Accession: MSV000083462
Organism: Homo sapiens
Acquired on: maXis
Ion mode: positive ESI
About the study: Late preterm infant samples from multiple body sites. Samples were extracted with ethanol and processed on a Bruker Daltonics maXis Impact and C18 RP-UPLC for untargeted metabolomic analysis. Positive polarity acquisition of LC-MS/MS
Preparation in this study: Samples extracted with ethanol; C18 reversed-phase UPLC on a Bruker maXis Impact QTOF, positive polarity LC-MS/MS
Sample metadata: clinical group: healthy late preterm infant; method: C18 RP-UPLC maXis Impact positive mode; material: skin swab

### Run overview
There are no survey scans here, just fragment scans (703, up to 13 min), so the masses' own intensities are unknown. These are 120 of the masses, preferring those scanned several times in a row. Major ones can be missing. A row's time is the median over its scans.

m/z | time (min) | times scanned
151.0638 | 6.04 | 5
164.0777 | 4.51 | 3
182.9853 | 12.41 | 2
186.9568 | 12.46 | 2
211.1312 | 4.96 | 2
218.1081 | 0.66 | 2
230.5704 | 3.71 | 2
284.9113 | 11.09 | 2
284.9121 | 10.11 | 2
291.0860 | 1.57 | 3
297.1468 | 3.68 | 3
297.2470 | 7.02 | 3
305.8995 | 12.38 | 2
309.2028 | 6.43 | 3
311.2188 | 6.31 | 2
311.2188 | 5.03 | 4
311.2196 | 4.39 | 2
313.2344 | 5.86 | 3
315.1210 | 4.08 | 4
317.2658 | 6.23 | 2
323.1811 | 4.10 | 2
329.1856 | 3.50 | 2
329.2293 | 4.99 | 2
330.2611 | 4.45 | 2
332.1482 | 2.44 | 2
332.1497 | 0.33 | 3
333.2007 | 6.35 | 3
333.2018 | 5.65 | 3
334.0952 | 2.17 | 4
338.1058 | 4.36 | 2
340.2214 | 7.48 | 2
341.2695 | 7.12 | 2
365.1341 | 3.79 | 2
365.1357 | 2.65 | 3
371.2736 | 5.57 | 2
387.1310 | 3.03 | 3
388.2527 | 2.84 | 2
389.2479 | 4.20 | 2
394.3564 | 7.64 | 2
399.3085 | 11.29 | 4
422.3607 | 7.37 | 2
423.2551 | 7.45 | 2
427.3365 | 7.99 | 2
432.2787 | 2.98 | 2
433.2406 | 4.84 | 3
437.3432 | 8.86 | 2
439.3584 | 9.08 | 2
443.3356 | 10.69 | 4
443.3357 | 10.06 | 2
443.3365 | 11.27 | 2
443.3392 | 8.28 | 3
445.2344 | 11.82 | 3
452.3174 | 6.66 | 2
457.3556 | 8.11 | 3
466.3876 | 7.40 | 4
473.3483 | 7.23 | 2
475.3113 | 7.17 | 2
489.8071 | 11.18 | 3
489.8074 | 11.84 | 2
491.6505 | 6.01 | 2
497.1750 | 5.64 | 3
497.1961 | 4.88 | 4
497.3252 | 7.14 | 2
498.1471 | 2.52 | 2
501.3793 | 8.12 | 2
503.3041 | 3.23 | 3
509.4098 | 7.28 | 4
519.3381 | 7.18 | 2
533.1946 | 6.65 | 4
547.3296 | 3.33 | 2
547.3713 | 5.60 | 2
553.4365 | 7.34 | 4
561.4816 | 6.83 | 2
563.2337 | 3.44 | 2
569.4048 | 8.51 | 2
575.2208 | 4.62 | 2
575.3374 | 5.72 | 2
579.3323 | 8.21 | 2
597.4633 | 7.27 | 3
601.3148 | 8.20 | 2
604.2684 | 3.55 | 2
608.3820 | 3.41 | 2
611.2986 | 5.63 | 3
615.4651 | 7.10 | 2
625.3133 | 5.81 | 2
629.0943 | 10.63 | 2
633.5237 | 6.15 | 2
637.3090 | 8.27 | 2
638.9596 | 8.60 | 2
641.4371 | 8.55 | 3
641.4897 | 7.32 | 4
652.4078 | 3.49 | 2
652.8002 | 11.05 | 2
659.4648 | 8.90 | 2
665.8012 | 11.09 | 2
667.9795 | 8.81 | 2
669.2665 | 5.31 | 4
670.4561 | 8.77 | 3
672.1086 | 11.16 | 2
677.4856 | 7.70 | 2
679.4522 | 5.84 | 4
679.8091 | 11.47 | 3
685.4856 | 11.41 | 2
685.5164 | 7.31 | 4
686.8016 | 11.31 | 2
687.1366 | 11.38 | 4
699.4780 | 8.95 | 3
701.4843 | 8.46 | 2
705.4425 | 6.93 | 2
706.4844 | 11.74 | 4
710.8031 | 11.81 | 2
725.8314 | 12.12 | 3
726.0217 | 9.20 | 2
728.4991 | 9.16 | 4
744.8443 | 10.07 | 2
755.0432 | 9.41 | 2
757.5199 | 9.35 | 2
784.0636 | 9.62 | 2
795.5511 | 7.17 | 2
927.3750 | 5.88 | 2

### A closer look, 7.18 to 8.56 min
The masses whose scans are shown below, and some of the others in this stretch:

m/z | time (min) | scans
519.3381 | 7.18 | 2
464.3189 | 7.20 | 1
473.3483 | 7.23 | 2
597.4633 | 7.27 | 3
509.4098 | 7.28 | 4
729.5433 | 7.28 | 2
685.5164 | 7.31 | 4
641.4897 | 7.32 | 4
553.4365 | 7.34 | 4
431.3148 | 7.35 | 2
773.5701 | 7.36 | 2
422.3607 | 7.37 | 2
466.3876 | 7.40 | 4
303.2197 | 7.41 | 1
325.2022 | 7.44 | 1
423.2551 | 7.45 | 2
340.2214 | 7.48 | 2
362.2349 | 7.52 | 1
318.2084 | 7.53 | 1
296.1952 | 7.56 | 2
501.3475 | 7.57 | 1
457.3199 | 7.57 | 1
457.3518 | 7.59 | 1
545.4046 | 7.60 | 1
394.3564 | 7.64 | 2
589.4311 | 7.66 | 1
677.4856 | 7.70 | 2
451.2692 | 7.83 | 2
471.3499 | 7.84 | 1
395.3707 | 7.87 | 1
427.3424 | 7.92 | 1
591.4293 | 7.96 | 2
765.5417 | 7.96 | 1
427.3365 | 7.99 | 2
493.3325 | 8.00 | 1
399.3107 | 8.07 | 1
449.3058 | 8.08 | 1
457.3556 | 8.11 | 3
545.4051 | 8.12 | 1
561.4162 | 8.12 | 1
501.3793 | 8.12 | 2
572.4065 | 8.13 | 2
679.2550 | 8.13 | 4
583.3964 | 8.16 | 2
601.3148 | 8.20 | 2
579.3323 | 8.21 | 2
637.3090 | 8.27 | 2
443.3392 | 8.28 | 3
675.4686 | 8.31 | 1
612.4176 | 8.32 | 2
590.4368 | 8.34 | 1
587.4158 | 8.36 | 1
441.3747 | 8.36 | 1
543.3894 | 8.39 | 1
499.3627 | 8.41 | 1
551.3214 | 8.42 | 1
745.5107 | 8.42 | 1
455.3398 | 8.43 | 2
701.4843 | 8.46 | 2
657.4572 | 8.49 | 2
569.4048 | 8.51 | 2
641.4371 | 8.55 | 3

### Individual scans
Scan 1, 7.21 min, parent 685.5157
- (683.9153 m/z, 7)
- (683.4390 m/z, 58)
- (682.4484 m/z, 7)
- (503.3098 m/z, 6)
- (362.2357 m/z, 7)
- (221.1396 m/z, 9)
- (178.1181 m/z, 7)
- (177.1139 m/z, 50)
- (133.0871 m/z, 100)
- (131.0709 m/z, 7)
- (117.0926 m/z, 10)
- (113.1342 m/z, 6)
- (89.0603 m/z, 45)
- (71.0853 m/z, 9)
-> C35H73O12+; most likely C35H72O12 as [M+H]+. No structure assigned. (p = 0.88).
Structure candidates for C35H72O12 [M+H]+, most likely first: CCCCCCCCCCCCCOCCOCCOCCOCCOCCOCCOCCOCCOCCOCCOCCO (0.42); CC(C)CCCCCCCCCCOCCOCCOCCOCCOCCOCCOCCOCCOCCOCCOCCO (0.05); none of these (0.53)
Peaks: 503.3098: C22H47O12+; 221.1396: C10H21O5+; 177.1139: C8H17O4+; 133.0871: C6H13O3+; 131.0709: C6H11O3+; 117.0926: C6H13O2+; 113.1342: C8H17+; 89.0603: C4H9O2+; 71.0853: C5H11+

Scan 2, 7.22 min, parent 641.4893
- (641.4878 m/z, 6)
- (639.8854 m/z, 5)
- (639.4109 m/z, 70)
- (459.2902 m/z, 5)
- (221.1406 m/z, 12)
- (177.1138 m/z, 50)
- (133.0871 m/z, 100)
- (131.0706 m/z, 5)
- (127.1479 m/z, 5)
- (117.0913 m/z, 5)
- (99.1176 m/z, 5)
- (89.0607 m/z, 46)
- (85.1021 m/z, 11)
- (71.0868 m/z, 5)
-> C33H69O11+; most likely C33H68O11 as [M+H]+. No structure assigned. (p = 0.85). Class: Organooxygen compounds. This scan alone may not settle the call.
Structure candidates for C33H68O11 [M+H]+, most likely first: C13-Alcohol-10-ethoxylate, CCCCCCCCCCCCCOCCOCCOCCOCCOCCOCCOCCOCCOCCOCCO (0.27); none of these (0.73)
Peaks: 641.4878: C33H69O11+ (precursor); 221.1406: C10H21O5+; 177.1138: C8H17O4+; 133.0871: C6H13O3+; 131.0706: C6H11O3+; 127.1479: C9H19+; 117.0913: C6H13O2+; 99.1176: C7H15+; 89.0607: C4H9O2+; 85.1021: C6H13+; 71.0868: C5H11+

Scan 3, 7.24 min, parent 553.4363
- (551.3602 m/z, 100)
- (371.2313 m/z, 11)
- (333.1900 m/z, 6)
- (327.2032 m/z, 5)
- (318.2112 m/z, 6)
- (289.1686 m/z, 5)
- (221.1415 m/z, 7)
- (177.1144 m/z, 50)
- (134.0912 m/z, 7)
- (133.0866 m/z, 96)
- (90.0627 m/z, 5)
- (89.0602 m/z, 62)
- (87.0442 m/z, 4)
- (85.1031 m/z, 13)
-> C29H61O9+; most likely C29H60O9 as [M+H]+. No structure assigned. (p = 0.88). Class: Organooxygen compounds. This scan alone may not settle the call.
Structure candidates for C29H60O9 [M+H]+, most likely first: CCCCCCCCCCCCCOCCOCCOCCOCCOCCOCCOCCOCCO (0.19); none of these (0.81)
Peaks: 371.2313: C16H35O9+; 327.2032: C14H31O8+; 177.1144: C8H17O4+; 133.0866: C6H13O3+; 89.0602: C4H9O2+; 87.0442: C4H7O2+; 85.1031: C6H13+

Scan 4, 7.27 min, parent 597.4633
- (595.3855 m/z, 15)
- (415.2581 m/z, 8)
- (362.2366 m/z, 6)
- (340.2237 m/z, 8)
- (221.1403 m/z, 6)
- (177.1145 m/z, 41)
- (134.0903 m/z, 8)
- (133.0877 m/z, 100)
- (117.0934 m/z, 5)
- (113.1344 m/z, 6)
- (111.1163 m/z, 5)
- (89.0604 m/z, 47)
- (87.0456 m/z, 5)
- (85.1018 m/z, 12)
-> C31H65O10+; most likely C31H64O10 as [M+H]+. No structure assigned. (p = 0.80). Class: Organooxygen compounds. This scan alone may not settle the call.
Structure candidates for C31H64O10 [M+H]+, most likely first: CCCCCCCCCCCCCOCCOCCOCCOCCOCCOCCOCCOCCOCCO (0.19); CC(C)CCCCCCCCCCOCCOCCOCCOCCOCCOCCOCCOCCOCCO (0.03); none of these (0.78)
Peaks: 415.2581: C18H39O10+; 221.1403: C10H21O5+; 177.1145: C8H17O4+; 133.0877: C6H13O3+; 113.1344: C8H17+; 111.1163: C8H15+; 89.0604: C4H9O2+; 87.0456: C4H7O2+; 85.1018: C6H13+

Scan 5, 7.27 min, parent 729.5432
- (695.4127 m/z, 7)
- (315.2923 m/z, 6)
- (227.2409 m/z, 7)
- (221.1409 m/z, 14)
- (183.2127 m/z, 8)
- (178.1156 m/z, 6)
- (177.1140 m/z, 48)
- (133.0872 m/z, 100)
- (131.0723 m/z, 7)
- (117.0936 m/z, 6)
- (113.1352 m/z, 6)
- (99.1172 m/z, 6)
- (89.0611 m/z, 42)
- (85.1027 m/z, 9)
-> Ion formula probably C37H77O13+. Another ion of the same compound would help confirm this. (p = 0.69).
Peaks: 315.2923: C19H39O3+; 221.1409: C10H21O5+; 183.2127: C13H27+; 177.1140: C8H17O4+; 133.0872: C6H13O3+; 131.0723: C6H11O3+; 99.1172: C7H15+; 89.0611: C4H9O2+; 85.1027: C6H13+

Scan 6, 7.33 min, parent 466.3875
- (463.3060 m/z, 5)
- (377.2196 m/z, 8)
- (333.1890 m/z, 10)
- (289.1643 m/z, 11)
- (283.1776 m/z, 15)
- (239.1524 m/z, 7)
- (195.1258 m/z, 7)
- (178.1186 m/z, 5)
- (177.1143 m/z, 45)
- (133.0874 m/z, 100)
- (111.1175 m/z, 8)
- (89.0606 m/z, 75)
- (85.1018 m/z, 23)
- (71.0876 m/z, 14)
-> Low-mass fragments fit 111.1175 C8H15+, 89.0606 C4H9O2+, 85.1018 C6H13+.

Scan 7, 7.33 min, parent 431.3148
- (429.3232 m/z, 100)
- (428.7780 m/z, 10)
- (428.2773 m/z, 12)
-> Ion formula probably C25H44NaO4+. Another ion of the same compound would help confirm this. Some main peaks are unassigned, so the spectrum may be mixed.

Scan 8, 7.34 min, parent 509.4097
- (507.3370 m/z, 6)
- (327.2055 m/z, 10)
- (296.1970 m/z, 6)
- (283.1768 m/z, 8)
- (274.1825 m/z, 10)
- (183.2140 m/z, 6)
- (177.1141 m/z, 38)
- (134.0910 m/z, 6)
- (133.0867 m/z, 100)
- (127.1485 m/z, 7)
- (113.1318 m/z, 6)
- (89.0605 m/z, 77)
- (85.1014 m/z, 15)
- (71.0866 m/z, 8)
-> C27H57O8+; most likely C27H56O8 as [M+H]+. No structure assigned. (p = 0.84). Class: Organooxygen compounds. This scan alone may not settle the call.
Structure candidates for C27H56O8 [M+H]+, most likely first: CCCCCCCCCCCCCOCCOCCOCCOCCOCCOCCOCCO (0.10); CC(C)CCCCCCCCCCOCCOCCOCCOCCOCCOCCOCCO (0.08); none of these (0.82)
Peaks: 327.2055: C14H31O8+; 283.1768: C12H27O7+; 127.1485: C9H19+; 113.1318: C8H17+; 85.1014: C6H13+; 71.0866: C5H11+

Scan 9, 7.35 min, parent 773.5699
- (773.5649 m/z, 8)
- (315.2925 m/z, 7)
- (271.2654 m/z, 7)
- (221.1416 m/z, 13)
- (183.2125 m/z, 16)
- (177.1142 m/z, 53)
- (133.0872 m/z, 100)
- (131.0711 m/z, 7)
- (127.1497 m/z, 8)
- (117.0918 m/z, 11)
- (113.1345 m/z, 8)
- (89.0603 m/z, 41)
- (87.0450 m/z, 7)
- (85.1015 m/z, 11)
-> Low-mass fragments fit 127.1497 C9H19+, 113.1345 C8H17+, 89.0603 C4H9O2+, 87.0450 C4H7O2+, 85.1015 C6H13+.

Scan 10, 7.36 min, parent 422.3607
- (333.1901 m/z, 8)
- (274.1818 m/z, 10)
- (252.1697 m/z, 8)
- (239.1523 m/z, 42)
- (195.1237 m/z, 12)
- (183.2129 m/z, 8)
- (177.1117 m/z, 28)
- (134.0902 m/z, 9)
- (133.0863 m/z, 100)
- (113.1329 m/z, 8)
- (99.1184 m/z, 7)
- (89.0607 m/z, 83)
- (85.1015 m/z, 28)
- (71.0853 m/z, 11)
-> Low-mass fragments fit 113.1329 C8H17+, 99.1184 C7H15+, 89.0607 C4H9O2+, 85.1015 C6H13+, 71.0853 C5H11+.

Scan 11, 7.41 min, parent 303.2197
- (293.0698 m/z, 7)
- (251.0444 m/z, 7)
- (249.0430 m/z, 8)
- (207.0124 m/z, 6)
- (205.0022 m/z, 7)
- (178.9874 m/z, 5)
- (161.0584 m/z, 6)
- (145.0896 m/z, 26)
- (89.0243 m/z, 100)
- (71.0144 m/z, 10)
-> C16H31O5+; most likely C16H30O5 as [M+H]+. No structure assigned. This scan alone may not settle the call. (p = 0.85).
Structure candidates for C16H30O5 [M+H]+, most likely first: dibutyl 2-butoxybutanedioate, CCCCOC(=O)CC(OCCCC)C(=O)OCCCC (0.47); bis(2-methylpropyl) 2-(2-methylpropoxy)butanedioate, CC(C)COC(=O)CC(OCC(C)C)C(=O)OCC(C)C (0.08); none of these (0.45)
Peaks: 89.0243: C3H5O3+; 71.0144: C3H3O2+

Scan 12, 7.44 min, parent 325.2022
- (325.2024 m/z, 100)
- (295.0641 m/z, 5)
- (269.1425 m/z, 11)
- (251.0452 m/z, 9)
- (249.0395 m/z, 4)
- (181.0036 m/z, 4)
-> Comes out with scan 11, and the two masses fit one molecule, C16H30O5, as [M+H]+ there and [M+Na]+ here. Without that clue: Ion formula probably C18H29O5+. May be an in-source fragment.

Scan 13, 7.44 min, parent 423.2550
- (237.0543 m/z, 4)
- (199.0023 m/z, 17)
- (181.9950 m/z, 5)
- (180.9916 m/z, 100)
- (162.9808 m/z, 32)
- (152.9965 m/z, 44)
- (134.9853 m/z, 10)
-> C20H40O7P+; most likely C20H39O7P as [M+H]+. No structure assigned. This scan alone may not settle the call. (p = 0.79).
Structure candidates for C20H39O7P [M+H]+, most likely first: dibutyl 2-dibutoxyphosphorylbutanedioate, CCCCOC(=O)CC(C(=O)OCCCC)P(=O)(OCCCC)OCCCC (0.50); none of these (0.50)
Peaks: 237.0543: C8H14O6P+; 180.9916: C4H6O6P+; 162.9808: C4H4O5P+; 152.9965: C3H6O5P+; 134.9853: C3H4O4P+

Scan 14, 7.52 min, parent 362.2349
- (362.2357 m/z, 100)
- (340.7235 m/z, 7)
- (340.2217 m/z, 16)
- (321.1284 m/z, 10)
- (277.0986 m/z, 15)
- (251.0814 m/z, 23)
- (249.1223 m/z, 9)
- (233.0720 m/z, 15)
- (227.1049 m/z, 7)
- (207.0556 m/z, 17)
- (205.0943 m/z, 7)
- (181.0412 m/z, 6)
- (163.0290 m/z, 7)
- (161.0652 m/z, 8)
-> Probably not a sample metabolite as such: calcium adduct ion, CaC17H39N2OCl+. (p = 0.65)

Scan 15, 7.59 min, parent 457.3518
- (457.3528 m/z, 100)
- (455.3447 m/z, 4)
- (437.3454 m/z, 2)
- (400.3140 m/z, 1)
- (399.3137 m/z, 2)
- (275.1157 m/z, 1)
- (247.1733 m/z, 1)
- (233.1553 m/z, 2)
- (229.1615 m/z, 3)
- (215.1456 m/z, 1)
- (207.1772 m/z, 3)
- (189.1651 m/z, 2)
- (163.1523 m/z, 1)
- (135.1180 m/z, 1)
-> Ion formula probably C24H50NaO6+. Another ion of the same compound would help confirm this.

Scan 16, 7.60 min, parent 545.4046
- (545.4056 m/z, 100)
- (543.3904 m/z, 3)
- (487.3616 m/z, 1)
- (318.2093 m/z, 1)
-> Ion formula probably C28H58NaO8+. Another ion of the same compound would help confirm this.

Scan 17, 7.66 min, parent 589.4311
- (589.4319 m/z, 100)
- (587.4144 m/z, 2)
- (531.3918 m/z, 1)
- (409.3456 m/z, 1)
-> Ion formula probably C30H62NaO9+. Another ion of the same compound would help confirm this.

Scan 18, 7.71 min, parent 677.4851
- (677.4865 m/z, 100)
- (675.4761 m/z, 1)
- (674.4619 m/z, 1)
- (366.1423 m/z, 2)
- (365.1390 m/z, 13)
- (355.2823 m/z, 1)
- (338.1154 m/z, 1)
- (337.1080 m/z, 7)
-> Ion formula probably C34H70NaO11+. Another ion of the same compound would help confirm this.

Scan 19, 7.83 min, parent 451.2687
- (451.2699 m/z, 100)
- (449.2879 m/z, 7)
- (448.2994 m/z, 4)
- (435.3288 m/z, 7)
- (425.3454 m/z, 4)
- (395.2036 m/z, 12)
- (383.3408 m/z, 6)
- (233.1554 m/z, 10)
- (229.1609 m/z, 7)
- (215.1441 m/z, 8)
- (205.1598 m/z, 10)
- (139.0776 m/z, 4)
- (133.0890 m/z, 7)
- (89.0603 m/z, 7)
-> Ion formula probably C23H40NaO7+. Another ion of the same compound would help confirm this. (p = 0.78).
Peaks: 451.2699: C23H40NaO7+ (precursor); 395.2036: C19H32NaO7+; 233.1554: C15H21O2+; 229.1609: C16H21O+; 215.1441: C15H19O+; 205.1598: C14H21O+; 89.0603: C4H9O2+

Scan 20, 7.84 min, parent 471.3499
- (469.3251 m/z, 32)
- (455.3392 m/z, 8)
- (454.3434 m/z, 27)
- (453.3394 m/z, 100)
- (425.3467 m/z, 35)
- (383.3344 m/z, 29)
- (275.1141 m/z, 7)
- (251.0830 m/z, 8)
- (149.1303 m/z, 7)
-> C30H47O4+; most likely C30H46O4 as [M+H]+. No structure assigned. This scan alone may not settle the call. (p = 0.77).
Peaks: 453.3394: C30H45O3+; 425.3467: C29H45O2+; 383.3344: C27H43O+

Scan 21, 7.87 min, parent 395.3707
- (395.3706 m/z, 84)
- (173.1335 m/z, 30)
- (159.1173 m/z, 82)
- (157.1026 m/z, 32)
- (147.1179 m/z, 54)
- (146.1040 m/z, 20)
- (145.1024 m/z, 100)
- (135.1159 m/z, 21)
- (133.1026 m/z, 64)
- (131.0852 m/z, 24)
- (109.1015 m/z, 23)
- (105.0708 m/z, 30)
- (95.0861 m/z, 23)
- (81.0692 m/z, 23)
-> C29H47+; most likely C29H50O2 as [M+H-2H2O]+. No structure assigned. (p = 0.90). Class: Steroids and steroid derivatives.
Peaks: 395.3706: C29H47+ (precursor); 173.1335: C13H17+; 159.1173: C12H15+; 157.1026: C12H13+; 147.1179: C11H15+; 145.1024: C11H13+; 135.1159: C10H15+; 133.1026: C10H13+; 131.0852: C10H11+; 109.1015: C8H13+; 105.0708: C8H9+; 95.0861: C7H11+; 81.0692: C6H9+

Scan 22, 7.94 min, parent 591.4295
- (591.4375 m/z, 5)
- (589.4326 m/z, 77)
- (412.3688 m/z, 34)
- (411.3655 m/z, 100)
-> C35H59O7+; most likely C35H58O7 as [M+H]+. No structure assigned. This scan alone may not settle the call. (p = 0.88).
Structure candidates for C35H58O7 [M+H]+, most likely first: CCC(CCC(C)C1CCC2C3C(=O)C=C4CC(OC5OC(CO)C(O)C(O)C5O)CCC4(C)C3CCC12C)C(C)C (0.43); none of these (0.57)
Peaks: 411.3655: C29H47O+

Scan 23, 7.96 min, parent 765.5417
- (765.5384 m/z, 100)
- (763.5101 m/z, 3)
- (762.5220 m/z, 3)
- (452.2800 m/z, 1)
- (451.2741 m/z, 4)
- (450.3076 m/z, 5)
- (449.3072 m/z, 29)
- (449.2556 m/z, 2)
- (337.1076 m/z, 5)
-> Ion formula probably C42H79NaO8P+. Another ion of the same compound would help confirm this. (p = 0.79)

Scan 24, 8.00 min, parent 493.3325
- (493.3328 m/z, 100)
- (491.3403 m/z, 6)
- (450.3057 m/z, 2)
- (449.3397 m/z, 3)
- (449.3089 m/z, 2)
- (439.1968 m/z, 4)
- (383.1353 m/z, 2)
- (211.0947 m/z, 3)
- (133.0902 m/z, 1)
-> Ion formula probably C30H46NaO4+. Another ion of the same compound would help confirm this.

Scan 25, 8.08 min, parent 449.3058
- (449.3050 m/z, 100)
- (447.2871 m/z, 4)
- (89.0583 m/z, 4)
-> Composition C28H42NaO3+; not identified further. Another ion of the same compound would help confirm this.

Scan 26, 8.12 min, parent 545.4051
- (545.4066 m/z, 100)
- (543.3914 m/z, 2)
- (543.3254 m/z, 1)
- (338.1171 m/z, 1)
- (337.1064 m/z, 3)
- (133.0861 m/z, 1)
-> Composition C28H58NaO8+; not identified further. Another ion of the same compound would help confirm this.

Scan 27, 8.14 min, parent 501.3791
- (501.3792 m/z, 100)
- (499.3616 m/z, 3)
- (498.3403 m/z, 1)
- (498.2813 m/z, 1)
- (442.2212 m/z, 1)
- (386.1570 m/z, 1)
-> Ion formula probably C26H54NaO7+. Another ion of the same compound would help confirm this.

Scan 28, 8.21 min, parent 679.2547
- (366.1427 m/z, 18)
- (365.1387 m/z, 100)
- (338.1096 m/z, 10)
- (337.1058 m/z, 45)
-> Ranked ion formulas (unconfirmed): C40H39O10+ 0.12.

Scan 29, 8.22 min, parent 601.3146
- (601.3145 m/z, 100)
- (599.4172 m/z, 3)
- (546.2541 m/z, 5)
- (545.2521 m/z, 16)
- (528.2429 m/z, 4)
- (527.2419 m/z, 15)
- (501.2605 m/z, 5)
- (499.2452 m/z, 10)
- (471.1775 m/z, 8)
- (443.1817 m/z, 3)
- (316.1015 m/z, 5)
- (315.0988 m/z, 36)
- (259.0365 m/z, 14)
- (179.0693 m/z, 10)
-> C28H51NaO10P+; most likely C28H51O10P as [M+Na]+. No structure assigned. This scan alone may not settle the call. (p = 0.77).
Peaks: 601.3145: C28H51NaO10P+ (precursor); 545.2521: C24H43NaO10P+; 527.2419: C24H41NaO9P+; 471.1775: C20H33NaO9P+; 443.1817: C19H33NaO8P+

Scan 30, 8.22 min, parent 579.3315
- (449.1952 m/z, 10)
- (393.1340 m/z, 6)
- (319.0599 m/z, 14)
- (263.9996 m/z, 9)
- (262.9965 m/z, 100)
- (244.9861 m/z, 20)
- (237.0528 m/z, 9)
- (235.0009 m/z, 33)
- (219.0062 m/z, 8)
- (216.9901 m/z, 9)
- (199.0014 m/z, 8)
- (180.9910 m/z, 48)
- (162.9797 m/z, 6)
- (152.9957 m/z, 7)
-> Elutes with scan 29, and together they fit one molecule, C28H51O10P, as [M+Na]+ there and [M+H]+ here. That would make the ion C28H52O10P+.
Structure candidates for C28H51O10P [M+H]+, most likely first: CCCCOC(=O)CC(C(=O)OCCCC)P(=O)(OCCCC)C(CC(=O)OCCCC)C(=O)OCCCC (in silico) (0.13); none of these (0.87)
Peaks: 449.1952: C20H34O9P+; 393.1340: C16H26O9P+; 244.9861: C8H6O7P+; 216.9901: C7H6O6P+; 180.9910: C4H6O6P+; 162.9797: C4H4O5P+; 152.9957: C3H6O5P+

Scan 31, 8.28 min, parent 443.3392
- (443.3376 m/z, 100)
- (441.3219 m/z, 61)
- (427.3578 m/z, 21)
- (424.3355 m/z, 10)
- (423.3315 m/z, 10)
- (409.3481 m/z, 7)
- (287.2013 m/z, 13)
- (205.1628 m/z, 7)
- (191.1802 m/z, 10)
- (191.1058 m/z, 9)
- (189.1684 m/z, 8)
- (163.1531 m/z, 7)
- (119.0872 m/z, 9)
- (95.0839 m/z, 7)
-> Ion formula probably C29H45O3+. What was isolated is the M+2 isotope of that ion.

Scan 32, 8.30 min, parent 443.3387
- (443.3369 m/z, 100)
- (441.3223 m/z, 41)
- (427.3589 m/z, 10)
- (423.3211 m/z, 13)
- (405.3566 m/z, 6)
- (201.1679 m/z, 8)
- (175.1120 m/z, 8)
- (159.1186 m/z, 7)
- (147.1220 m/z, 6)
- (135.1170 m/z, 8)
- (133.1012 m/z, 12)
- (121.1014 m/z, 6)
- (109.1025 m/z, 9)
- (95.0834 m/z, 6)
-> Ion formula probably C29H45O3+. What was isolated is the M+2 isotope of that ion.

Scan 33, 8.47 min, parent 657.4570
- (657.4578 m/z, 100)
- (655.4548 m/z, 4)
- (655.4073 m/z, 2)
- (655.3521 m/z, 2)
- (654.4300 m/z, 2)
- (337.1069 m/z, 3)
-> Composition C34H66NaO10+; not identified further. This scan alone may not settle the call.

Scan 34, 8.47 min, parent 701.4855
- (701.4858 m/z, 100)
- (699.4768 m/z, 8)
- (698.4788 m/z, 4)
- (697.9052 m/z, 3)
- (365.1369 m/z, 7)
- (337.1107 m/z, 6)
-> Ion formula probably C36H70NaO11+. This scan alone may not settle the call.

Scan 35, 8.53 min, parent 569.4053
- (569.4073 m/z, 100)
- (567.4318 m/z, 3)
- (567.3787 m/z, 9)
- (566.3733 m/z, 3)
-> Composition C30H58NaO8+; not identified further. Another ion of the same compound would help confirm this.

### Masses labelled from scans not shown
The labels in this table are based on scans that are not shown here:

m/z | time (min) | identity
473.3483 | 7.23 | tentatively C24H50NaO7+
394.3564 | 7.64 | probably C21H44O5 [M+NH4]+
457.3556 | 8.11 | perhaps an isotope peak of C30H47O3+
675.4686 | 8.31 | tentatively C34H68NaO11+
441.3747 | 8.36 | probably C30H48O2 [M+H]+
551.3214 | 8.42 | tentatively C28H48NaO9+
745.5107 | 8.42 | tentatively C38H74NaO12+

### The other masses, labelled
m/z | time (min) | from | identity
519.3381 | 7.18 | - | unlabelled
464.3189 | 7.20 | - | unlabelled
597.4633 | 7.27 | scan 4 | probably C31H64O10 [M+H]+, in a PEG-type series, so probably a contaminant
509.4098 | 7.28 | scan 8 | probably C27H56O8 [M+H]+, in a PEG-type series, so probably a contaminant
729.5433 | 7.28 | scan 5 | tentatively C37H77O13+, in a PEG-type series, so probably a contaminant
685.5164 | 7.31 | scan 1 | probably C35H72O12 [M+H]+, in a PEG-type series, so probably a contaminant
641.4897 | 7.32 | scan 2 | probably C33H68O11 [M+H]+, in a PEG-type series, so probably a contaminant
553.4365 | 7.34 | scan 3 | probably C29H60O9 [M+H]+, in a PEG-type series, so probably a contaminant
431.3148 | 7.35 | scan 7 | tentatively C25H44NaO4+ (the spectrum may be mixed)
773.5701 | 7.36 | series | probably a PEG-type polymer or detergent, one of a series 44.026 Da apart in neutral mass
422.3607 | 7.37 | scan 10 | unlabelled
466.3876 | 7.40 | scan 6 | unlabelled
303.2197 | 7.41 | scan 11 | probably C16H30O5 [M+H]+
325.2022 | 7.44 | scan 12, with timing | tentatively C18H29O5+, though it may just be [M+Na]+ of the molecule that gives 303.2197 (C16H30O5)
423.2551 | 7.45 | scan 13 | probably C20H39O7P [M+H]+
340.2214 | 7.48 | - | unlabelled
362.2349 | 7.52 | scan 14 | probably a calcium adduct ion
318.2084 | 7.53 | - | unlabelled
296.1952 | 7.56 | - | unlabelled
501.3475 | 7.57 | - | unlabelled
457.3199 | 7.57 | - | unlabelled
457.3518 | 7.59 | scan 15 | tentatively C24H50NaO6+
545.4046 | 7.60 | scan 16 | tentatively C28H58NaO8+
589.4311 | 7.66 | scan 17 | tentatively C30H62NaO9+
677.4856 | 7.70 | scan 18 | tentatively C34H70NaO11+
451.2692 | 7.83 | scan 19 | tentatively C23H40NaO7+
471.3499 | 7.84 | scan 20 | probably C30H46O4 [M+H]+
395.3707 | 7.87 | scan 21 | probably C29H50O2 [M+H-2H2O]+
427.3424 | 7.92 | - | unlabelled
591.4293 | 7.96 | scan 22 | probably C35H58O7 [M+H]+
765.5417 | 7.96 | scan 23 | tentatively C42H79NaO8P+
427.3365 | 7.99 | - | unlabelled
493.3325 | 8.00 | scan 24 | tentatively C30H46NaO4+
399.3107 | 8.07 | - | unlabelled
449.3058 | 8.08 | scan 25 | probably C28H42NaO3+
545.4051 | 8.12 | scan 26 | probably C28H58NaO8+
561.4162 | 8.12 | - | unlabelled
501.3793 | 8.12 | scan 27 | tentatively C26H54NaO7+
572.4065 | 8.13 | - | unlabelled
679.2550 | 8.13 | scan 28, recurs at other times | unlabelled (perhaps background, or a peak's tail)
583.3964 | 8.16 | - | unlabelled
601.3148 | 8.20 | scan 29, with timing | probably [M+Na]+ of the molecule that gives 579.3323 (C28H51O10P)
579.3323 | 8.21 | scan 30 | probably C28H51O10P [M+H]+
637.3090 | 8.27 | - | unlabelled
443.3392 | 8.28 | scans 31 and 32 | perhaps an isotope peak of C29H45O3+
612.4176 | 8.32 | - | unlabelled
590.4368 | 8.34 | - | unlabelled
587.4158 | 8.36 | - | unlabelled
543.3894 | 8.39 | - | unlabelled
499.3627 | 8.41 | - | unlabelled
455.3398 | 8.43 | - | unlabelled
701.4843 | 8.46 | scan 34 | tentatively C36H70NaO11+
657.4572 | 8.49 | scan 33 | probably C34H66NaO10+
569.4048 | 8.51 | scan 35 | probably C30H58NaO8+
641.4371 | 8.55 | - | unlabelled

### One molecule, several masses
- At 8.21 min, 2 masses probably come from one molecule, C28H51O10P: 579.3323 [M+H]+ and 601.3148 [M+Na]+.